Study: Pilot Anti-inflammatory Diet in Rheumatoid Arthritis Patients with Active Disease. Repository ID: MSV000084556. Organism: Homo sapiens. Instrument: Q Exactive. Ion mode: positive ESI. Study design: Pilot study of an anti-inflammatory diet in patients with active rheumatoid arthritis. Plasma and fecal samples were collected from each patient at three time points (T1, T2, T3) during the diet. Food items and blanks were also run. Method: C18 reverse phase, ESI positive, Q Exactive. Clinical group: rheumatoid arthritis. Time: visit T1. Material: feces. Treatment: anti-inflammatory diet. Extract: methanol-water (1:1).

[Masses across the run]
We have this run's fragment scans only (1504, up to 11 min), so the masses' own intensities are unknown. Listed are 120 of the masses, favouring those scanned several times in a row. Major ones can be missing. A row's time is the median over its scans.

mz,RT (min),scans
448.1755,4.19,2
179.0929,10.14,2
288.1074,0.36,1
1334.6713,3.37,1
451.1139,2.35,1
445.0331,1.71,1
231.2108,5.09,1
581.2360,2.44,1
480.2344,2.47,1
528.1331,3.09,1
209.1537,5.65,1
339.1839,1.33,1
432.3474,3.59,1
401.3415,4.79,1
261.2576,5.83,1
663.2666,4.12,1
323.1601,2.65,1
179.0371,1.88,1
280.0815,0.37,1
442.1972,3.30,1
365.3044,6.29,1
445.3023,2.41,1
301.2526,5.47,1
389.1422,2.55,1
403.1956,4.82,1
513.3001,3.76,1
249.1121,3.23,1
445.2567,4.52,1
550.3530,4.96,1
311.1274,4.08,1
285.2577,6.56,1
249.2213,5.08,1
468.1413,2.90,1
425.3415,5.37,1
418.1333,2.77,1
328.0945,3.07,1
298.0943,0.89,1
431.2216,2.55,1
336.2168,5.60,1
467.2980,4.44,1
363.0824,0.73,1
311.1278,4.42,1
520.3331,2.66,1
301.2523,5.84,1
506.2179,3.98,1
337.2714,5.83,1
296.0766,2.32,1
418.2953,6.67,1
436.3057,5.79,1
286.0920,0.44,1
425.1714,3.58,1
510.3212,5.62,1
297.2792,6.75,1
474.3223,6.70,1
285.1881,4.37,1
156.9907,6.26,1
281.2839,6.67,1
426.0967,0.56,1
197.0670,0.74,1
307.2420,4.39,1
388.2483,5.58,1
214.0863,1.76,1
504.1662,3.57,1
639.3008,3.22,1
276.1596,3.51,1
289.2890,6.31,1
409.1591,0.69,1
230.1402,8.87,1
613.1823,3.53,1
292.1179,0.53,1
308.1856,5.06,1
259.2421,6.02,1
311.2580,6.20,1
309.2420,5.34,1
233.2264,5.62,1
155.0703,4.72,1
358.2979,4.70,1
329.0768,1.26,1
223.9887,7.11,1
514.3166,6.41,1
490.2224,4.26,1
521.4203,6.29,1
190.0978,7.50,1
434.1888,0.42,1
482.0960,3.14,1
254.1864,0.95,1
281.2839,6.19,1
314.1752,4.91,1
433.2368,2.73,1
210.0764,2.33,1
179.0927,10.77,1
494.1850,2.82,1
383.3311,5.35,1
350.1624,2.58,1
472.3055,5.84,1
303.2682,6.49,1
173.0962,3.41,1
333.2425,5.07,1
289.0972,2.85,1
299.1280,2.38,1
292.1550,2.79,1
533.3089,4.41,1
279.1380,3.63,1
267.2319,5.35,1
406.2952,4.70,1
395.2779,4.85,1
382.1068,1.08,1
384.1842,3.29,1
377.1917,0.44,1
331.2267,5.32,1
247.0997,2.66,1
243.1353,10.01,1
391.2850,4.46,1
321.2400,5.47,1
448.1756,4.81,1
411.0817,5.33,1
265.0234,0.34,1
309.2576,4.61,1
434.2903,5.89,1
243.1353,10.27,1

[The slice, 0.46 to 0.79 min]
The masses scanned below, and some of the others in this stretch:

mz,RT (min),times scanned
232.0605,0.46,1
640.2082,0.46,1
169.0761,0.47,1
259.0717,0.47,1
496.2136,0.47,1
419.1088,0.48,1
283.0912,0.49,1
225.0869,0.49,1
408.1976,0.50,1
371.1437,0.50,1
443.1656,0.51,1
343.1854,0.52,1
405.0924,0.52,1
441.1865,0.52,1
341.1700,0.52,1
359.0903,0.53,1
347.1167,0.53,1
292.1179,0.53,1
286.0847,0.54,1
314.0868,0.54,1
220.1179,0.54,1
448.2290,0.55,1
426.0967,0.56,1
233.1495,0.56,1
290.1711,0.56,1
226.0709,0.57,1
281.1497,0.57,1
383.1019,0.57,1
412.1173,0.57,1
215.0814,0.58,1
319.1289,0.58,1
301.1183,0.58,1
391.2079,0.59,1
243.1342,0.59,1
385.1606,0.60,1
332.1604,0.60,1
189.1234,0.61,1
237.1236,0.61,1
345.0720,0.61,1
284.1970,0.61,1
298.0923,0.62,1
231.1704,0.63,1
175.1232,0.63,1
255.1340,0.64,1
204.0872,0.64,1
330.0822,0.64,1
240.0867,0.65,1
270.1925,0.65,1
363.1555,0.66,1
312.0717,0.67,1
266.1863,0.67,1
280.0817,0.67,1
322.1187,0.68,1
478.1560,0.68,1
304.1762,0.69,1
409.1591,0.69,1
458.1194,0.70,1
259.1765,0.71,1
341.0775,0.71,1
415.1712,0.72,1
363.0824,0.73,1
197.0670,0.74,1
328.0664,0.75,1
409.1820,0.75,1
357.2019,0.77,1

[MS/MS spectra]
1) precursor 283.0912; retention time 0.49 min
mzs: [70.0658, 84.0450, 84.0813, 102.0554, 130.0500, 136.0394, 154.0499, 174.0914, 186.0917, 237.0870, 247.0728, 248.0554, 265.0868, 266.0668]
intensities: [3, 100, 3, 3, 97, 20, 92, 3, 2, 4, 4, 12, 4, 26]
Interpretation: Ion C12H15N2O6+, likely [M+H]+ of C12H14N2O6; structure open. Class: Carboxylic acids and derivatives.
Fragment ions: 266.0668 = C12H12NO6+ (loss of NH3); 248.0554 = C12H10NO5+ (loss of H2O + NH3); 237.0870 = C11H13N2O4+ (loss of CH2O2); 154.0499 = C7H8NO3+ (loss of C5H7NO3); 136.0394 = C7H6NO2+ (loss of C5H9NO4); 130.0500 = C5H8NO3+ (loss of C7H7NO3); 84.0450 = C4H6NO+ (loss of C8H9NO5)
Structure candidates for C12H14N2O6 [M+H]+, most likely first: NC(CCC(=O)Nc1ccc(O)c(C(=O)O)c1)C(=O)O (6%); NC(CCC(=O)Nc1cc(C(=O)O)ccc1O)C(=O)O (in silico) (4%); none of these (90%)

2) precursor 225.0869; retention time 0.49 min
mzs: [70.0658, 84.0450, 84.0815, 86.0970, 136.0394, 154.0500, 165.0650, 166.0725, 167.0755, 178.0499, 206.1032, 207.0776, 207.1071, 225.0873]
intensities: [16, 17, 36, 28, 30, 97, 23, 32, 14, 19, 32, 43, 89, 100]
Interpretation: Ion C10H13N2O4+, likely [M+H]+ of C10H12N2O4; structure open.
Fragment ions: 225.0873 = C10H13N2O4+ (precursor); 207.0776 = C10H11N2O3+ (loss of H2O); 178.0499 = C9H8NO3+ (loss of CH5NO); 154.0500 = C7H8NO3+ (loss of C3H5NO); 136.0394 = C7H6NO2+ (loss of C3H7NO2); 84.0815 = C5H10N+ (loss of C5H3NO4); 84.0450 = C4H6NO+ (loss of C6H7NO3); 70.0658 = C4H8N+ (loss of C6H5NO4)
Structure candidates for C10H12N2O4 [M+H]+, most likely first: 5-(3-aminopropanoylamino)-2-hydroxybenzoic acid, NCCC(=O)Nc1ccc(O)c(C(=O)O)c1 (42%); 3-(3-aminopropanoylamino)-4-hydroxybenzoic acid, NCCC(=O)Nc1cc(C(=O)O)ccc1O (10%); none of these (48%)

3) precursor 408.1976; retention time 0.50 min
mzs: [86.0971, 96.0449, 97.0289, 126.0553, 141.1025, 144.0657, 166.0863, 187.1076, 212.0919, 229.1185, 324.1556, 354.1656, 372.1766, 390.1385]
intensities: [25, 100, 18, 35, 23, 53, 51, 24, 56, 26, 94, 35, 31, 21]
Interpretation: Ion C16H30N3O9+, likely [M+H]+ of C16H29N3O9; structure open.
Fragment ions: 372.1766 = C16H26N3O7+ (loss of 2 H2O); 324.1556 = C15H22N3O5+; 229.1185 = C10H17N2O4+ (loss of C6H13NO5); 212.0919 = C10H14NO4+ (loss of C6H16N2O5); 187.1076 = C8H15N2O3+; 166.0863 = C9H12NO2+; 144.0657 = C6H10NO3+; 141.1025 = C7H13N2O+; 126.0553 = C6H8NO2+; 97.0289 = C5H5O2+; 96.0449 = C5H6NO+; 86.0971 = C5H12N+

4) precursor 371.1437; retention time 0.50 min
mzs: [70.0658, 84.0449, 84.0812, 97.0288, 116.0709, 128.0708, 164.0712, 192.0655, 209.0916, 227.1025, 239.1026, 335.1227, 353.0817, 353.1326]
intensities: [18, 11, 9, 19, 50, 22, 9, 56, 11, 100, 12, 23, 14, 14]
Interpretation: Composition C16H23N2O8+; not identified further.
Fragment ions: 239.1026 = C11H15N2O4+ (loss of C5H8O4); 227.1025 = C10H15N2O4+ (loss of C6H8O4); 209.0916 = C10H13N2O3+ (loss of C6H10O5); 192.0655 = C10H10NO3+ (loss of C6H13NO5); 164.0712 = C9H10NO2+; 128.0708 = C6H10NO2+; 116.0709 = C5H10NO2+; 97.0288 = C5H5O2+; 84.0812 = C5H10N+; 84.0449 = C4H6NO+; 70.0658 = C4H8N+

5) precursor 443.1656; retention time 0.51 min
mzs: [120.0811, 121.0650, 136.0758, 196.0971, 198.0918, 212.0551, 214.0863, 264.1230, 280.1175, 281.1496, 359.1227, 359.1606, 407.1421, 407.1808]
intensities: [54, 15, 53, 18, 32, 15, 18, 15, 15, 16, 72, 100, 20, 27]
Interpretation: By mass alone: 136.0758 C8H10NO+, 121.0650 C8H9O+, 120.0811 C8H10N+. Commonly read as 136.0758 (tyrosine immonium), 120.0811 (phenylalanine immonium), though other structures fit. Formula: undetermined. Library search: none.

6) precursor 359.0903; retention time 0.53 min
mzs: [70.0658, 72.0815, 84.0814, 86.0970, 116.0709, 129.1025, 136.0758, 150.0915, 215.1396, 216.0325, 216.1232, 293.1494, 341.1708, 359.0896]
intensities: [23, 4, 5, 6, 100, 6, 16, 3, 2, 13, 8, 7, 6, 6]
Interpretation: Ion C14H19N2O7S+, likely [M+H]+ of C14H18N2O7S; structure open. Class: Carboxylic acids and derivatives.
Fragment ions: 359.0896 = C14H19N2O7S+ (precursor); 216.0325 = C8H10NO4S+ (loss of C6H9NO3); 136.0758 = C8H10NO+; 129.1025 = C6H13N2O+; 116.0709 = C5H10NO2+; 86.0970 = C5H12N+; 84.0814 = C5H10N+; 70.0658 = C4H8N+
Structure candidates for C14H18N2O7S [M+H]+, most likely first: NC(Cc1ccc(OS(=O)(=O)O)cc1)C(=O)N1CCCC1C(=O)O (in silico) (21%); none of these (79%)

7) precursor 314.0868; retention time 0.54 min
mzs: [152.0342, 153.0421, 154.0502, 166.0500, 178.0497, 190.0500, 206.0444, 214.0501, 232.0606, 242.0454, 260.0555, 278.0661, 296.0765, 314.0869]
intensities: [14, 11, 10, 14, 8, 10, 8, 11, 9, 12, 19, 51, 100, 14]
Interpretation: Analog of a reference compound (O=C(O)c1ccc(O)c(NCC(O)C(O)C(O)C(O)C(=O)O)c1); mass difference -18.0106, -H2O. 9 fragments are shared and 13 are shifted. That gives C13H16NO8+. The formula is firmer than the structure.
Fragment ions: 314.0869 = C13H16NO8+ (precursor); 296.0765 = C13H14NO7+ (loss of H2O); 278.0661 = C13H12NO6+ (loss of 2 H2O); 260.0555 = C13H10NO5+ (loss of 3 H2O); 242.0454 = C13H8NO4+; 232.0606 = C12H10NO4+; 214.0501 = C12H8NO3+; 206.0444 = C10H8NO4+ (loss of C3H8O4); 190.0500 = C10H8NO3+ (loss of C3H8O5); 178.0497 = C9H8NO3+ (loss of C4H8O5); 166.0500 = C8H8NO3+ (loss of C5H8O5); 154.0502 = C7H8NO3+ (loss of C6H8O5); 153.0421 = C7H7NO3+•; 152.0342 = C7H6NO3+ (loss of C6H10O5)

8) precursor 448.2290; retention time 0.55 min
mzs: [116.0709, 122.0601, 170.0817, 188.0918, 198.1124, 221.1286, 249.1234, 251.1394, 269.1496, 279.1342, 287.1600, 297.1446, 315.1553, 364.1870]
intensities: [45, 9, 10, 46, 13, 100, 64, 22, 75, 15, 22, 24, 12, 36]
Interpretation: Ion C19H34N3O9+, likely [M+H]+ of C19H33N3O9; structure open.
Fragment ions: 364.1870 = C18H26N3O5+; 315.1553 = C14H23N2O6+ (loss of C5H11NO3); 297.1446 = C14H21N2O5+ (loss of C5H13NO4); 287.1600 = C13H23N2O5+ (loss of C6H11NO4); 269.1496 = C13H21N2O4+ (loss of C6H13NO5); 251.1394 = C13H19N2O3+ (loss of C6H15NO6); 221.1286 = C12H17N2O2+; 198.1124 = C10H16NO3+; 188.0918 = C8H14NO4+; 170.0817 = C8H12NO3+; 122.0601 = C7H8NO+; 116.0709 = C5H10NO2+
Structure candidates for C19H33N3O9 [M+H]+, most likely first: CC(NC(=O)C(NCC(=O)C(O)C(O)C(O)CO)C(C)C)C(=O)N1CCCC1C(=O)O (in silico) (18%); none of these (82%)

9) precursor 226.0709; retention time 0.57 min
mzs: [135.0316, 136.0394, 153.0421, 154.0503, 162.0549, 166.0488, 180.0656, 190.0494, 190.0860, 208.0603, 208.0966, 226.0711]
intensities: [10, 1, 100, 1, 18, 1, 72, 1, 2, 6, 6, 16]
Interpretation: Ion C10H12NO5+, likely [M+H]+ of C10H11NO5; structure open. Class: Carboxylic acids and derivatives.
Fragment ions: 226.0711 = C10H12NO5+ (precursor); 208.0603 = C10H10NO4+ (loss of H2O); 180.0656 = C9H10NO3+ (loss of CH2O2); 162.0549 = C9H8NO2+ (loss of CH2O2 + H2O); 153.0421 = C7H7NO3+•; 135.0316 = C7H5NO2+•

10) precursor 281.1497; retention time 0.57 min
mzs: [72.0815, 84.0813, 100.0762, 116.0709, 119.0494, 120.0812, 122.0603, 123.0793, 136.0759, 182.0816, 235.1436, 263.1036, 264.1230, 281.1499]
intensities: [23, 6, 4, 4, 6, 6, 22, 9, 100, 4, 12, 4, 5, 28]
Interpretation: C14H20N2O4, [M+H]+: Tyrosyl-Valine or an isomer (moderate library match). CC(C)C(NC(=O)C(N)Cc1ccc(O)cc1)C(=O)O.
Fragment ions: 281.1499 = C14H21N2O4+ (precursor); 264.1230 = C14H18NO4+ (loss of NH3); 182.0816 = C9H12NO3+ (loss of C5H9NO); 136.0759 = C8H10NO+ (loss of C6H11NO3); 119.0494 = C8H7O+ (loss of C6H14N2O3); 116.0709 = C5H10NO2+ (loss of C9H11NO2); 72.0815 = C4H10N+

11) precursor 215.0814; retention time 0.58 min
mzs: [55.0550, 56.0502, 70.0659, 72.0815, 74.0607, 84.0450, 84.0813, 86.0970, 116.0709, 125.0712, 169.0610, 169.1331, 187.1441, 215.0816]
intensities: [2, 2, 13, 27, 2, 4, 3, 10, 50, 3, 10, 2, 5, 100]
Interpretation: Tentative composition C12H11N2O2+.

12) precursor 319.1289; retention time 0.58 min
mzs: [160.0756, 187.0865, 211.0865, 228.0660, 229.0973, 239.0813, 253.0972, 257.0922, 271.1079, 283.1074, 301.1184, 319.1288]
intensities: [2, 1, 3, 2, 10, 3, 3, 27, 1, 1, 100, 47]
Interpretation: Ion C16H19N2O5+, likely [M+H]+ of C16H18N2O5; structure open.
Fragment ions: 319.1288 = C16H19N2O5+ (precursor); 301.1184 = C16H17N2O4+ (loss of H2O); 257.0922 = C14H13N2O3+ (loss of C2H6O2); 229.0973 = C13H13N2O2+ (loss of C3H6O3)

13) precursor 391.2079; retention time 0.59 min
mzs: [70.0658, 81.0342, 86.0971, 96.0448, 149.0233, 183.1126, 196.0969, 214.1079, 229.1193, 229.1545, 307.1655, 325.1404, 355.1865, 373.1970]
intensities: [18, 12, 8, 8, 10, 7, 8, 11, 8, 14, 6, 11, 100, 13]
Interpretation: Ion C17H31N2O8+, likely [M+H]+ of C17H30N2O8; structure open.
Fragment ions: 373.1970 = C17H29N2O7+ (loss of H2O); 355.1865 = C17H27N2O6+ (loss of 2 H2O); 325.1404 = C15H21N2O6+; 307.1655 = C16H23N2O4+; 229.1545 = C11H21N2O3+ (loss of C6H10O5); 229.1193 = C10H17N2O4+ (loss of C7H14O4); 214.1079 = C10H16NO4+ (loss of C7H15NO4); 196.0969 = C10H14NO3+ (loss of C7H17NO5); 183.1126 = C9H15N2O2+; 149.0233 = C8H5O3+; 96.0448 = C5H6NO+; 86.0971 = C5H12N+; 81.0342 = C5H5O+; 70.0658 = C4H8N+
Structure candidates for C17H30N2O8 [M+H]+, most likely first: CC(C)CC(NC(=O)C1CCCN1CC(=O)C(O)C(O)C(O)CO)C(=O)O (in silico) (6%); CCC(C)C(NC(=O)C1CCCN1CC(=O)C(O)C(O)C(O)CO)C(=O)O (in silico) (5%); none of these (89%)

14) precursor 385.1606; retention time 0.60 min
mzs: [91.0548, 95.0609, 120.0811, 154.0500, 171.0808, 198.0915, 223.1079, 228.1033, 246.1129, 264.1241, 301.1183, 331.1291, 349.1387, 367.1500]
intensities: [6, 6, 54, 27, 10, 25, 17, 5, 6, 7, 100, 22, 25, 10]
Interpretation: Ion C17H25N2O8+, likely [M+H]+ of C17H24N2O8; structure open. Class: Carboxylic acids and derivatives.
Fragment ions: 367.1500 = C17H23N2O7+ (loss of H2O); 331.1291 = C17H19N2O5+ (loss of 3 H2O); 301.1183 = C16H17N2O4+; 264.1241 = C14H18NO4+ (loss of C3H7NO4); 246.1129 = C14H16NO3+ (loss of C3H9NO5); 228.1033 = C14H14NO2+; 223.1079 = C11H15N2O3+ (loss of C6H10O5); 198.0915 = C13H12NO+; 171.0808 = C12H11O+; 154.0500 = C7H8NO3+; 120.0811 = C8H10N+; 95.0609 = C5H7N2+; 91.0548 = C7H7+
Structure candidates for C17H24N2O8 [M+H]+, most likely first: O=C(O)CNC(=O)C(Cc1ccccc1)NCC(=O)C(O)C(O)C(O)CO (in silico) (9%); O=C(O)CNC(=O)C(Cc1ccccc1)NCC1(O)OC(CO)C(O)C1O (in silico) (6%); none of these (85%)

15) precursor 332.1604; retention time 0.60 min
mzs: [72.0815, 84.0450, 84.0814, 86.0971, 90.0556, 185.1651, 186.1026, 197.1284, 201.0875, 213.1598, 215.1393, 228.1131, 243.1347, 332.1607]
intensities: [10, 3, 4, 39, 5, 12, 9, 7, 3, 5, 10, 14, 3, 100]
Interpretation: Mass differences fit C6H10O4 to 186.1026. By mass alone: 90.0556 C3H8NO2+, 86.0971 C5H12N+, 84.0814 C5H10N+, 84.0450 C4H6NO+. Commonly read as 86.0971 (leucine or isoleucine immonium), though other structures fit. Formula: undetermined. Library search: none.

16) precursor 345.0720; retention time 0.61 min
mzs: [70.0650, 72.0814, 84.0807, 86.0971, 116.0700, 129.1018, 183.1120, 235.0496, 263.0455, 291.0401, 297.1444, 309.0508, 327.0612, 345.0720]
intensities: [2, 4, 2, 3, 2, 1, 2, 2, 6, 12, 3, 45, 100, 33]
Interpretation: Tentative composition C16H13N2O7+.
Fragment ions: 345.0720 = C16H13N2O7+ (precursor); 327.0612 = C16H11N2O6+ (loss of H2O); 309.0508 = C16H9N2O5+ (loss of 2 H2O)

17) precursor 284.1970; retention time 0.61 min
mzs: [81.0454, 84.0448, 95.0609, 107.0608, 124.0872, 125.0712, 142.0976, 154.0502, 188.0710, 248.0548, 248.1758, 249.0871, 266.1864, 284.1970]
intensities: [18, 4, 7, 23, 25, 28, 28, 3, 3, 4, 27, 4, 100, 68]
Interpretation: Ion C14H26N3O3+, likely [M+H]+ of C14H25N3O3; structure open.
Fragment ions: 284.1970 = C14H26N3O3+ (precursor); 266.1864 = C14H24N3O2+ (loss of H2O); 248.1758 = C14H22N3O+ (loss of 2 H2O); 142.0976 = C6H12N3O+ (loss of C8H14O2); 125.0712 = C6H9N2O+ (loss of C8H17NO2); 124.0872 = C6H10N3+ (loss of C8H16O3); 107.0608 = C6H7N2+ (loss of C8H19NO3); 95.0609 = C5H7N2+ (loss of C9H19NO3); 81.0454 = C4H5N2+
Structure candidates for C14H25N3O3 [M+H]+, most likely first: CCCCCC(O)CC(=O)NC(CO)Cc1cnc[nH]1 (in silico) (7%); CCC(O)CCCCC(=O)NC(CO)Cc1cnc[nH]1 (in silico) (3%); O=C(CCCCCCCO)NC(CO)Cc1cnc[nH]1 (in silico) (3%); none of these (87%)

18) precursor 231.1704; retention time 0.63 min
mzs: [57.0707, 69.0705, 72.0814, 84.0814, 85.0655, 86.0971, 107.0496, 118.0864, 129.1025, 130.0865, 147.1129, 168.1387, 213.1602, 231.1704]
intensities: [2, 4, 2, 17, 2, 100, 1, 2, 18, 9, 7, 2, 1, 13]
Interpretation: Ion C11H23N2O3+, likely [M+H]+ of C11H22N2O3; structure open. Class: Carboxylic acids and derivatives.
Fragment ions: 231.1704 = C11H23N2O3+ (precursor); 147.1129 = C6H15N2O2+ (loss of C5H8O); 130.0865 = C6H12NO2+ (loss of C5H11NO); 129.1025 = C6H13N2O+ (loss of C5H10O2); 86.0971 = C5H12N+ (loss of C6H11NO3); 84.0814 = C5H10N+ (loss of C6H13NO3); 69.0705 = C5H9+ (loss of C6H14N2O3)

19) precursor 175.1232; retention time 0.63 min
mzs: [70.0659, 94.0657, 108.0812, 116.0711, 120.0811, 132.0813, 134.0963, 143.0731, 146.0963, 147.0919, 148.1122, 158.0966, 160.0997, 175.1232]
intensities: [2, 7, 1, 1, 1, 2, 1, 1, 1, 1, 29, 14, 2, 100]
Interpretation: Composition C11H15N2+; not identified further. Possibly formed in the source.
Fragment ions: 175.1232 = C11H15N2+ (precursor); 158.0966 = C11H12N+ (loss of NH3); 148.1122 = C10H14N+ (loss of HCN); 146.0963 = C10H12N+ (loss of CH3N); 134.0963 = C9H12N+ (loss of C2H3N); 132.0813 = C9H10N+ (loss of C2H5N); 120.0811 = C8H10N+ (loss of C3H5N); 94.0657 = C6H8N+ (loss of C5H7N); 70.0659 = C4H8N+ (loss of C7H7N)

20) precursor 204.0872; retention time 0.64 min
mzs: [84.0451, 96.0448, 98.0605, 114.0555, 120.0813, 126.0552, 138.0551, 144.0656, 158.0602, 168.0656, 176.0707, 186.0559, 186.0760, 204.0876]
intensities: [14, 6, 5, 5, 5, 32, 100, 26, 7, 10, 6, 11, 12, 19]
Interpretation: [M+H-H2O]+ of C8H15NO6; probably N-acetylglucosamine, CC(=O)NC1C(O)OC(CO)C(O)C1O or a near isomer.
Fragment ions: 204.0876 = C8H14NO5+ (precursor); 186.0760 = C8H12NO4+ (loss of H2O); 168.0656 = C8H10NO3+ (loss of 2 H2O); 144.0656 = C6H10NO3+ (loss of C2H4O2); 138.0551 = C7H8NO2+; 126.0552 = C6H8NO2+ (loss of C2H6O3); 114.0555 = C5H8NO2+ (loss of C3H6O3); 98.0605 = C5H8NO+ (loss of C3H6O4); 96.0448 = C5H6NO+ (loss of C3H8O4); 84.0451 = C4H6NO+ (loss of C4H8O4)
Structure candidates for C8H15NO6 [M+H-H2O]+, most likely first: N-acetylglucosamine, CC(=O)NC1C(O)OC(CO)C(O)C1O (42%); N-Acetyl-D-Mannosamine, CC(=O)NC(C=O)C(O)C(O)C(O)CO (5%); CC(=O)NC1C(O)C(O)OC(CO)C1O (4%); none of these (49%)

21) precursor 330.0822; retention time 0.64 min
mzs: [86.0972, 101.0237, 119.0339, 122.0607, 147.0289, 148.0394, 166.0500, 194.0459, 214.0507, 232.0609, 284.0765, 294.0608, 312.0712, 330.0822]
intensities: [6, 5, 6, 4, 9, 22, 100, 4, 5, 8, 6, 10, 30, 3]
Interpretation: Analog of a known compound (CC(O)(CC(Nc1cc(C(=O)O)ccc1O)C(=O)O)C(=O)O); mass difference +15.9949, +O. (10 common, 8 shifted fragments) Formula C13H15NO9, [M+H]+. The formula is firmer than the structure.
Fragment ions: 330.0822 = C13H16NO9+ (precursor); 312.0712 = C13H14NO8+ (loss of H2O); 294.0608 = C13H12NO7+ (loss of 2 H2O); 284.0765 = C12H14NO7+ (loss of CH2O2); 232.0609 = C12H10NO4+; 214.0507 = C12H8NO3+; 194.0459 = C9H8NO4+ (loss of C4H8O5); 166.0500 = C8H8NO3+ (loss of C5H8O6); 148.0394 = C8H6NO2+ (loss of C5H10O7); 122.0607 = C7H8NO+

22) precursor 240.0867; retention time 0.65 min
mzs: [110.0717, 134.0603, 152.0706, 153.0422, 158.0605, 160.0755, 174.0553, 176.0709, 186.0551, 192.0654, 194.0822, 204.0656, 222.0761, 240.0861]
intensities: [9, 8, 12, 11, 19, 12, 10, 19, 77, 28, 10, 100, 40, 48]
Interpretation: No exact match. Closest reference: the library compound, O=C(O)c1cccc(O)c1NCC(O)CO ([M+H]+ 228.0866), shifted by +12.0000 (+C). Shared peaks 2, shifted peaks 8. That gives C11H13NO5 ([M+H]+). The scaffold is a hypothesis.
Fragment ions: 240.0861 = C11H14NO5+ (precursor); 222.0761 = C11H12NO4+ (loss of H2O); 204.0656 = C11H10NO3+ (loss of 2 H2O); 192.0654 = C10H10NO3+ (loss of CH4O2); 186.0551 = C11H8NO2+ (loss of 3 H2O); 176.0709 = C10H10NO2+ (loss of CH2O2 + H2O); 174.0553 = C10H8NO2+; 160.0755 = C10H10NO+ (loss of CH4O4); 158.0605 = C10H8NO+; 134.0603 = C8H8NO+ (loss of C3H6O4)

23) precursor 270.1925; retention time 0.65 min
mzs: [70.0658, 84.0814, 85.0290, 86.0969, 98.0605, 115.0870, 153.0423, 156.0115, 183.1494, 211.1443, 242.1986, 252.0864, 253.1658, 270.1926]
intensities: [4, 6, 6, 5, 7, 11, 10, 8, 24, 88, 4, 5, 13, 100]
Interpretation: Ion C12H24N5O2+, likely [M+H]+ of C12H23N5O2; structure open. Class: Carboxylic acids and derivatives.
Fragment ions: 270.1926 = C12H24N5O2+ (precursor); 253.1658 = C12H21N4O2+ (loss of NH3); 242.1986 = C11H24N5O+ (loss of CO); 211.1443 = C11H19N2O2+ (loss of CH5N3); 183.1494 = C10H19N2O+ (loss of C2H5N3O); 115.0870 = C5H11N2O+ (loss of C7H13N3O); 98.0605 = C5H8NO+ (loss of C7H16N4O); 86.0969 = C5H12N+ (loss of C7H12N4O2); 85.0290 = C4H5O2+ (loss of C8H19N5); 84.0814 = C5H10N+ (loss of C7H14N4O2); 70.0658 = C4H8N+
Structure candidates for C12H23N5O2 [M+H]+, most likely first: cyclo(L-Leu-Arg), CC(C)CC1NC(=O)C(CCCNC(=N)N)NC1=O (39%); CCC(C)C1NC(=O)C(CCCNC(=N)N)NC1=O (in silico) (4%); none of these (57%)

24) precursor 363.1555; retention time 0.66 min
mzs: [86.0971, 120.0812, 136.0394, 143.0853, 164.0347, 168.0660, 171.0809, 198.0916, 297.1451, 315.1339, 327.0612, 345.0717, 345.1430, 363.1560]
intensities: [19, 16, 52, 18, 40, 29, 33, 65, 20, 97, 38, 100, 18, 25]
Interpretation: By mass alone: 168.0660 C8H10NO3+, 120.0812 C8H10N+. Commonly read as 120.0812 (phenylalanine immonium), though other structures fit. Formula: undetermined. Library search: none.

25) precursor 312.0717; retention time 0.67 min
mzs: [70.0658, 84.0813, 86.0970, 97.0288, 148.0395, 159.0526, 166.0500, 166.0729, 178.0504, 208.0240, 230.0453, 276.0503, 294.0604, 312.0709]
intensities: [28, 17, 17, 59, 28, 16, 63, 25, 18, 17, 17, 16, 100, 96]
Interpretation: Elutes with scan 21, and the two masses fit one molecule, C13H15NO9, as [M+H]+ there and [M+H-H2O]+ here. So this ion is probably C13H14NO8+.
Fragment ions: 312.0709 = C13H14NO8+ (precursor); 276.0503 = C13H10NO6+ (loss of 2 H2O); 230.0453 = C12H8NO4+; 208.0240 = C9H6NO5+ (loss of C4H8O3); 178.0504 = C9H8NO3+ (loss of C4H6O5); 166.0500 = C8H8NO3+ (loss of C5H6O5); 148.0395 = C8H6NO2+ (loss of C5H8O6); 97.0288 = C5H5O2+; 84.0813 = C5H10N+; 70.0658 = C4H8N+
Structure candidates for C13H15NO9 [M+H-H2O]+, most likely first: O=C(O)c1cc(NC(=O)C2OC(O)C(O)C(O)C2O)ccc1O (23%); O=CC(O)C(O)C(O)C(O)C(=O)Nc1ccc(O)c(C(=O)O)c1 (in silico) (10%); none of these (67%)

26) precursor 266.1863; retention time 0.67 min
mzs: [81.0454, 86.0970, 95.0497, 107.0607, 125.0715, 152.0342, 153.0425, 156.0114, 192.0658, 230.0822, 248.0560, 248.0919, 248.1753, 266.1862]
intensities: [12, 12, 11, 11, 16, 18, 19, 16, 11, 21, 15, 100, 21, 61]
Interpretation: Composition C14H24N3O2+; not identified further. Another ion of the same compound would help confirm this.

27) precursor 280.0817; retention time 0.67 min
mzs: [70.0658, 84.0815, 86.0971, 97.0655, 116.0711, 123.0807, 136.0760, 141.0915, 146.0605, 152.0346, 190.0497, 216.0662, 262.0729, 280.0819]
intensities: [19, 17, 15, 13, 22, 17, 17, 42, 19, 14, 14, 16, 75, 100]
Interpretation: Ion C13H14NO6+, likely [M+H]+ of C13H13NO6; structure open.
Fragment ions: 280.0819 = C13H14NO6+ (precursor); 216.0662 = C12H10NO3+ (loss of CH2O2 + H2O); 190.0497 = C10H8NO3+ (loss of C3H6O3); 152.0346 = C7H6NO3+ (loss of C6H8O3); 146.0605 = C9H8NO+ (loss of C4H6O5); 136.0760 = C8H10NO+ (loss of C5H4O5); 123.0807 = C8H11O+ (loss of C5H3NO5); 116.0711 = C5H10NO2+ (loss of C8H4O4); 97.0655 = C6H9O+ (loss of C7H5NO5); 84.0815 = C5H10N+ (loss of C8H4O6); 70.0658 = C4H8N+

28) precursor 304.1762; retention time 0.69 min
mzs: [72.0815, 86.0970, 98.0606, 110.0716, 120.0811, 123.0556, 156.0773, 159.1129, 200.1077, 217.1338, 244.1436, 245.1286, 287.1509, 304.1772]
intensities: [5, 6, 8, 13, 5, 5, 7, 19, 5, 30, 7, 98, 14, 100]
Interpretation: [M+H]+ of C15H21N5O2; probably N=C(N)NCCCC1NC(=O)C(Cc2ccccc2)NC1=O or a near isomer. Class: Carboxylic acids and derivatives.
Fragment ions: 304.1772 = C15H22N5O2+ (precursor); 287.1509 = C15H19N4O2+ (loss of NH3); 245.1286 = C14H17N2O2+ (loss of CH5N3); 217.1338 = C13H17N2O+ (loss of C2H5N3O); 200.1077 = C13H14NO+ (loss of C2H8N4O); 159.1129 = C7H15N2O2+ (loss of C8H7N3); 156.0773 = C6H10N3O2+ (loss of C9H12N2); 123.0556 = C6H7N2O+ (loss of C9H15N3O); 120.0811 = C8H10N+ (loss of C7H12N4O2); 110.0716 = C5H8N3+ (loss of C10H14N2O2); 98.0606 = C5H8NO+; 86.0970 = C5H12N+; 72.0815 = C4H10N+

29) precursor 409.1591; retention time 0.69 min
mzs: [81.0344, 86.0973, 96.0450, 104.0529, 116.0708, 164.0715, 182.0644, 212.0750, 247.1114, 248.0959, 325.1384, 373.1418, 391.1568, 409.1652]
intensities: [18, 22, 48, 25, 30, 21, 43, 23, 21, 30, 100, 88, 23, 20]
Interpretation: By mass alone: 116.0708 C5H10NO2+, 96.0450 C5H6NO+. Formula: undetermined. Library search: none.

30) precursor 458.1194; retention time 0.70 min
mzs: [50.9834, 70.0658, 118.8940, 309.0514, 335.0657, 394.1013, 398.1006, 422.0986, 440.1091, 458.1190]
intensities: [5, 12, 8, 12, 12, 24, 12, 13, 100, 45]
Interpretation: Mass differences fit H2O to 440.1091, 2 H2O to 422.0986. Candidate ion formulas, none certain: C21H20N3O9+, score 0.82. Top candidate: [M+H]+ of C21H19N3O9. Assuming C21H20N3O9+: assigned ions: 440.1091 C21H18N3O8+, 422.0986 C21H16N3O7+, 309.0514 C16H9N2O5+, 70.0658 C4H8N+. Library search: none.

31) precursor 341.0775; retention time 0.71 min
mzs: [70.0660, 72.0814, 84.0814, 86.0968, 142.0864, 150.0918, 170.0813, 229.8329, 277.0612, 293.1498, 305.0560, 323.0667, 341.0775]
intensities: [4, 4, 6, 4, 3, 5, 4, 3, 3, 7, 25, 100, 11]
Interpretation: Tentative composition C17H13N2O6+.
Fragment ions: 341.0775 = C17H13N2O6+ (precursor); 323.0667 = C17H11N2O5+ (loss of H2O); 305.0560 = C17H9N2O4+ (loss of 2 H2O)
Structure candidates for C17H12N2O6 [M+H]+, most likely first: Nc1[nH]c(=O)c(C(=O)O)c(-c2c(O)ccc3ccccc23)c1C(=O)O (6%); O=C(O)c1cccc(Nc2c(Nc3ccccc3O)c(=O)c2=O)c1O (5%); none of these (89%)

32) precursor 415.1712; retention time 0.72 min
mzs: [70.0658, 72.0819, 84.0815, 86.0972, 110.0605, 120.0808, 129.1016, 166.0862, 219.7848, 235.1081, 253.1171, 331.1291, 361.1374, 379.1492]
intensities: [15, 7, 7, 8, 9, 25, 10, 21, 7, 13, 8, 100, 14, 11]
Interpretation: Mass differences fit C6H12O6 to 235.1081. By mass alone: 120.0808 C8H10N+, 110.0605 C6H8NO+. Commonly read as 120.0808 (phenylalanine immonium), though other structures fit. Candidate ion formulas, none certain: C18H27N2O9+, score 0.33. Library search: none.

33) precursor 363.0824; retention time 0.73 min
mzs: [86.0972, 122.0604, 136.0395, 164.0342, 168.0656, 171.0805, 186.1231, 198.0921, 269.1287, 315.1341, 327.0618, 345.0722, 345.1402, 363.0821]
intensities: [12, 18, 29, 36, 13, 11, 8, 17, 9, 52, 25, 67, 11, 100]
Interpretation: Tentative composition C16H15N2O8+.
Fragment ions: 363.0821 = C16H15N2O8+ (precursor); 345.0722 = C16H13N2O7+ (loss of H2O); 327.0618 = C16H11N2O6+ (loss of 2 H2O); 198.0921 = C13H12NO+ (loss of C3H3NO7); 171.0805 = C12H11O+ (loss of C4H4N2O7); 168.0656 = C8H10NO3+ (loss of C8H5NO5); 164.0342 = C8H6NO3+ (loss of C8H9NO5); 136.0395 = C7H6NO2+; 122.0604 = C7H8NO+

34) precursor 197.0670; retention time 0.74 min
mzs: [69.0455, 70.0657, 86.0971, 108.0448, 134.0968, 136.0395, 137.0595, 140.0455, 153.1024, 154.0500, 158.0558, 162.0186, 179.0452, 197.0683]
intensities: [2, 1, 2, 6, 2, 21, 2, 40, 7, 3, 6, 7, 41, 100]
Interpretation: Composition C7H9N4O3+; not identified further.

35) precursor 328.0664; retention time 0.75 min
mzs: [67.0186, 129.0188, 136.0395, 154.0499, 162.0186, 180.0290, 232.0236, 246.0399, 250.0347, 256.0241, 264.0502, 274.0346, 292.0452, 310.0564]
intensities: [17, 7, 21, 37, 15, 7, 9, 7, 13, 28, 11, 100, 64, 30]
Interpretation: Composition C13H14NO9+; not identified further.
Fragment ions: 310.0564 = C13H12NO8+ (loss of H2O); 292.0452 = C13H10NO7+ (loss of 2 H2O); 274.0346 = C13H8NO6+ (loss of 3 H2O); 264.0502 = C12H10NO6+ (loss of CH2O2 + H2O); 250.0347 = C11H8NO6+ (loss of C2H6O3); 246.0399 = C12H8NO5+; 232.0236 = C11H6NO5+; 180.0290 = C8H6NO4+ (loss of C5H8O5); 154.0499 = C7H8NO3+ (loss of C6H6O6); 136.0395 = C7H6NO2+ (loss of C6H8O7); 129.0188 = C5H5O4+ (loss of C8H9NO5); 67.0186 = C4H3O+

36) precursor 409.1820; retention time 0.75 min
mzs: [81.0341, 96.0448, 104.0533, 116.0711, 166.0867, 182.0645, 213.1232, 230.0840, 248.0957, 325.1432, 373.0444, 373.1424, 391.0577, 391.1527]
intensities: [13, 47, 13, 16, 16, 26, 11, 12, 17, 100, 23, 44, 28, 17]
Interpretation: By mass alone: 166.0867 C9H12NO2+, 116.0711 C5H10NO2+, 96.0448 C5H6NO+, 81.0341 C5H5O+. Formula: undetermined. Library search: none.

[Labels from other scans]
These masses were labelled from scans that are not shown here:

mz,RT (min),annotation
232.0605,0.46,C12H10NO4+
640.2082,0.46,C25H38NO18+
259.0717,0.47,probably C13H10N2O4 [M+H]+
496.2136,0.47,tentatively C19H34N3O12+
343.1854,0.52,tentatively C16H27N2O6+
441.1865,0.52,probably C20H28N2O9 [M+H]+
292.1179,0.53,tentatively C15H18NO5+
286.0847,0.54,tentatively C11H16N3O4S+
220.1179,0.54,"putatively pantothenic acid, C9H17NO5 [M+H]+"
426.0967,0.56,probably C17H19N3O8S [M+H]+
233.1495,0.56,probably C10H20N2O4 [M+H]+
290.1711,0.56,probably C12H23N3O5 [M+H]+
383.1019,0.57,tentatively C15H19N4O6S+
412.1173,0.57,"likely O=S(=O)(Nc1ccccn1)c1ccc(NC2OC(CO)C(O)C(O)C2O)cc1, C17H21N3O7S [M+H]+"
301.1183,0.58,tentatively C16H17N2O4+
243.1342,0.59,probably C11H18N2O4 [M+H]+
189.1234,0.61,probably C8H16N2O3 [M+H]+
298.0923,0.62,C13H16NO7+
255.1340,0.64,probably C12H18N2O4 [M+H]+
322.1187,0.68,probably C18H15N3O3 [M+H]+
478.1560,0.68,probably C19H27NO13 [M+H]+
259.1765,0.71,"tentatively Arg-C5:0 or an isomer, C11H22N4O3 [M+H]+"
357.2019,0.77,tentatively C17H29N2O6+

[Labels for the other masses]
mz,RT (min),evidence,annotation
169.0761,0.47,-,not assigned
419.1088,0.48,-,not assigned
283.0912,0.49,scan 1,probably C12H14N2O6 [M+H]+
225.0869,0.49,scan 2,probably C10H12N2O4 [M+H]+
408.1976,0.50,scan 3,probably C16H29N3O9 [M+H]+
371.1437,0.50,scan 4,C16H23N2O8+
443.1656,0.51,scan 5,not assigned
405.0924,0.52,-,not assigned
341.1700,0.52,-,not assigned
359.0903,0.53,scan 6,probably C14H18N2O7S [M+H]+
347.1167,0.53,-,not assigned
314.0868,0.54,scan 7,C13H16NO8+
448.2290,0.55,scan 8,probably C19H33N3O9 [M+H]+
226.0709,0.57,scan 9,probably C10H11NO5 [M+H]+
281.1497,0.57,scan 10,"tentatively Tyrosyl-Valine or an isomer, C14H20N2O4 [M+H]+"
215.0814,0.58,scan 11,tentatively C12H11N2O2+
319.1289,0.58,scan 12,probably C16H18N2O5 [M+H]+
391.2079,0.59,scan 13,probably C17H30N2O8 [M+H]+
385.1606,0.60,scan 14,probably C17H24N2O8 [M+H]+
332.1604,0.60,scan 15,not assigned
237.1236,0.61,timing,probably [M+H-H2O]+ of the molecule that gives 255.1340 (C12H18N2O4)
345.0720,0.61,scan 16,tentatively C16H13N2O7+
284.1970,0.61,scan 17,probably C14H25N3O3 [M+H]+
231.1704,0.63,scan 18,probably C11H22N2O3 [M+H]+
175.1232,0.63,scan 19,C11H15N2+
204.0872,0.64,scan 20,"likely N-acetylglucosamine or an isomer, C8H15NO6 [M+H-H2O]+"
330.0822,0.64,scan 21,probably C13H15NO9 [M+H]+
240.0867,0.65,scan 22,probably C11H13NO5 [M+H]+
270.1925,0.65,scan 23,probably C12H23N5O2 [M+H]+
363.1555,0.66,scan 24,not assigned
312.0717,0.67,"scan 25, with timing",probably [M+H-H2O]+ of the molecule that gives 330.0822 (C13H15NO9)
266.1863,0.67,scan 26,probably C14H24N3O2+
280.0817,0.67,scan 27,probably C13H13NO6 [M+H]+
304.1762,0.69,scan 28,"likely N=C(N)NCCCC1NC(=O)C(Cc2ccccc2)NC1=O or an isomer, C15H21N5O2 [M+H]+"
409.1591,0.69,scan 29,not assigned
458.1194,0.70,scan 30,not assigned
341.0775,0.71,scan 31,tentatively C17H13N2O6+
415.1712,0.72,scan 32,not assigned
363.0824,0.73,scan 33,tentatively C16H15N2O8+
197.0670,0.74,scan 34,probably C7H9N4O3+
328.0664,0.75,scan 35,C13H14NO9+
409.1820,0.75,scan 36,not assigned

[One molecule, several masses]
- At 0.64 min, 2 masses probably come from one molecule, C12H18N2O4: 255.1340 [M+H]+ and 237.1236 [M+H-H2O]+.
- At 0.64 min, 2 masses probably come from one molecule, C13H15NO9: 330.0822 [M+H]+ and 312.0717 [M+H-H2O]+.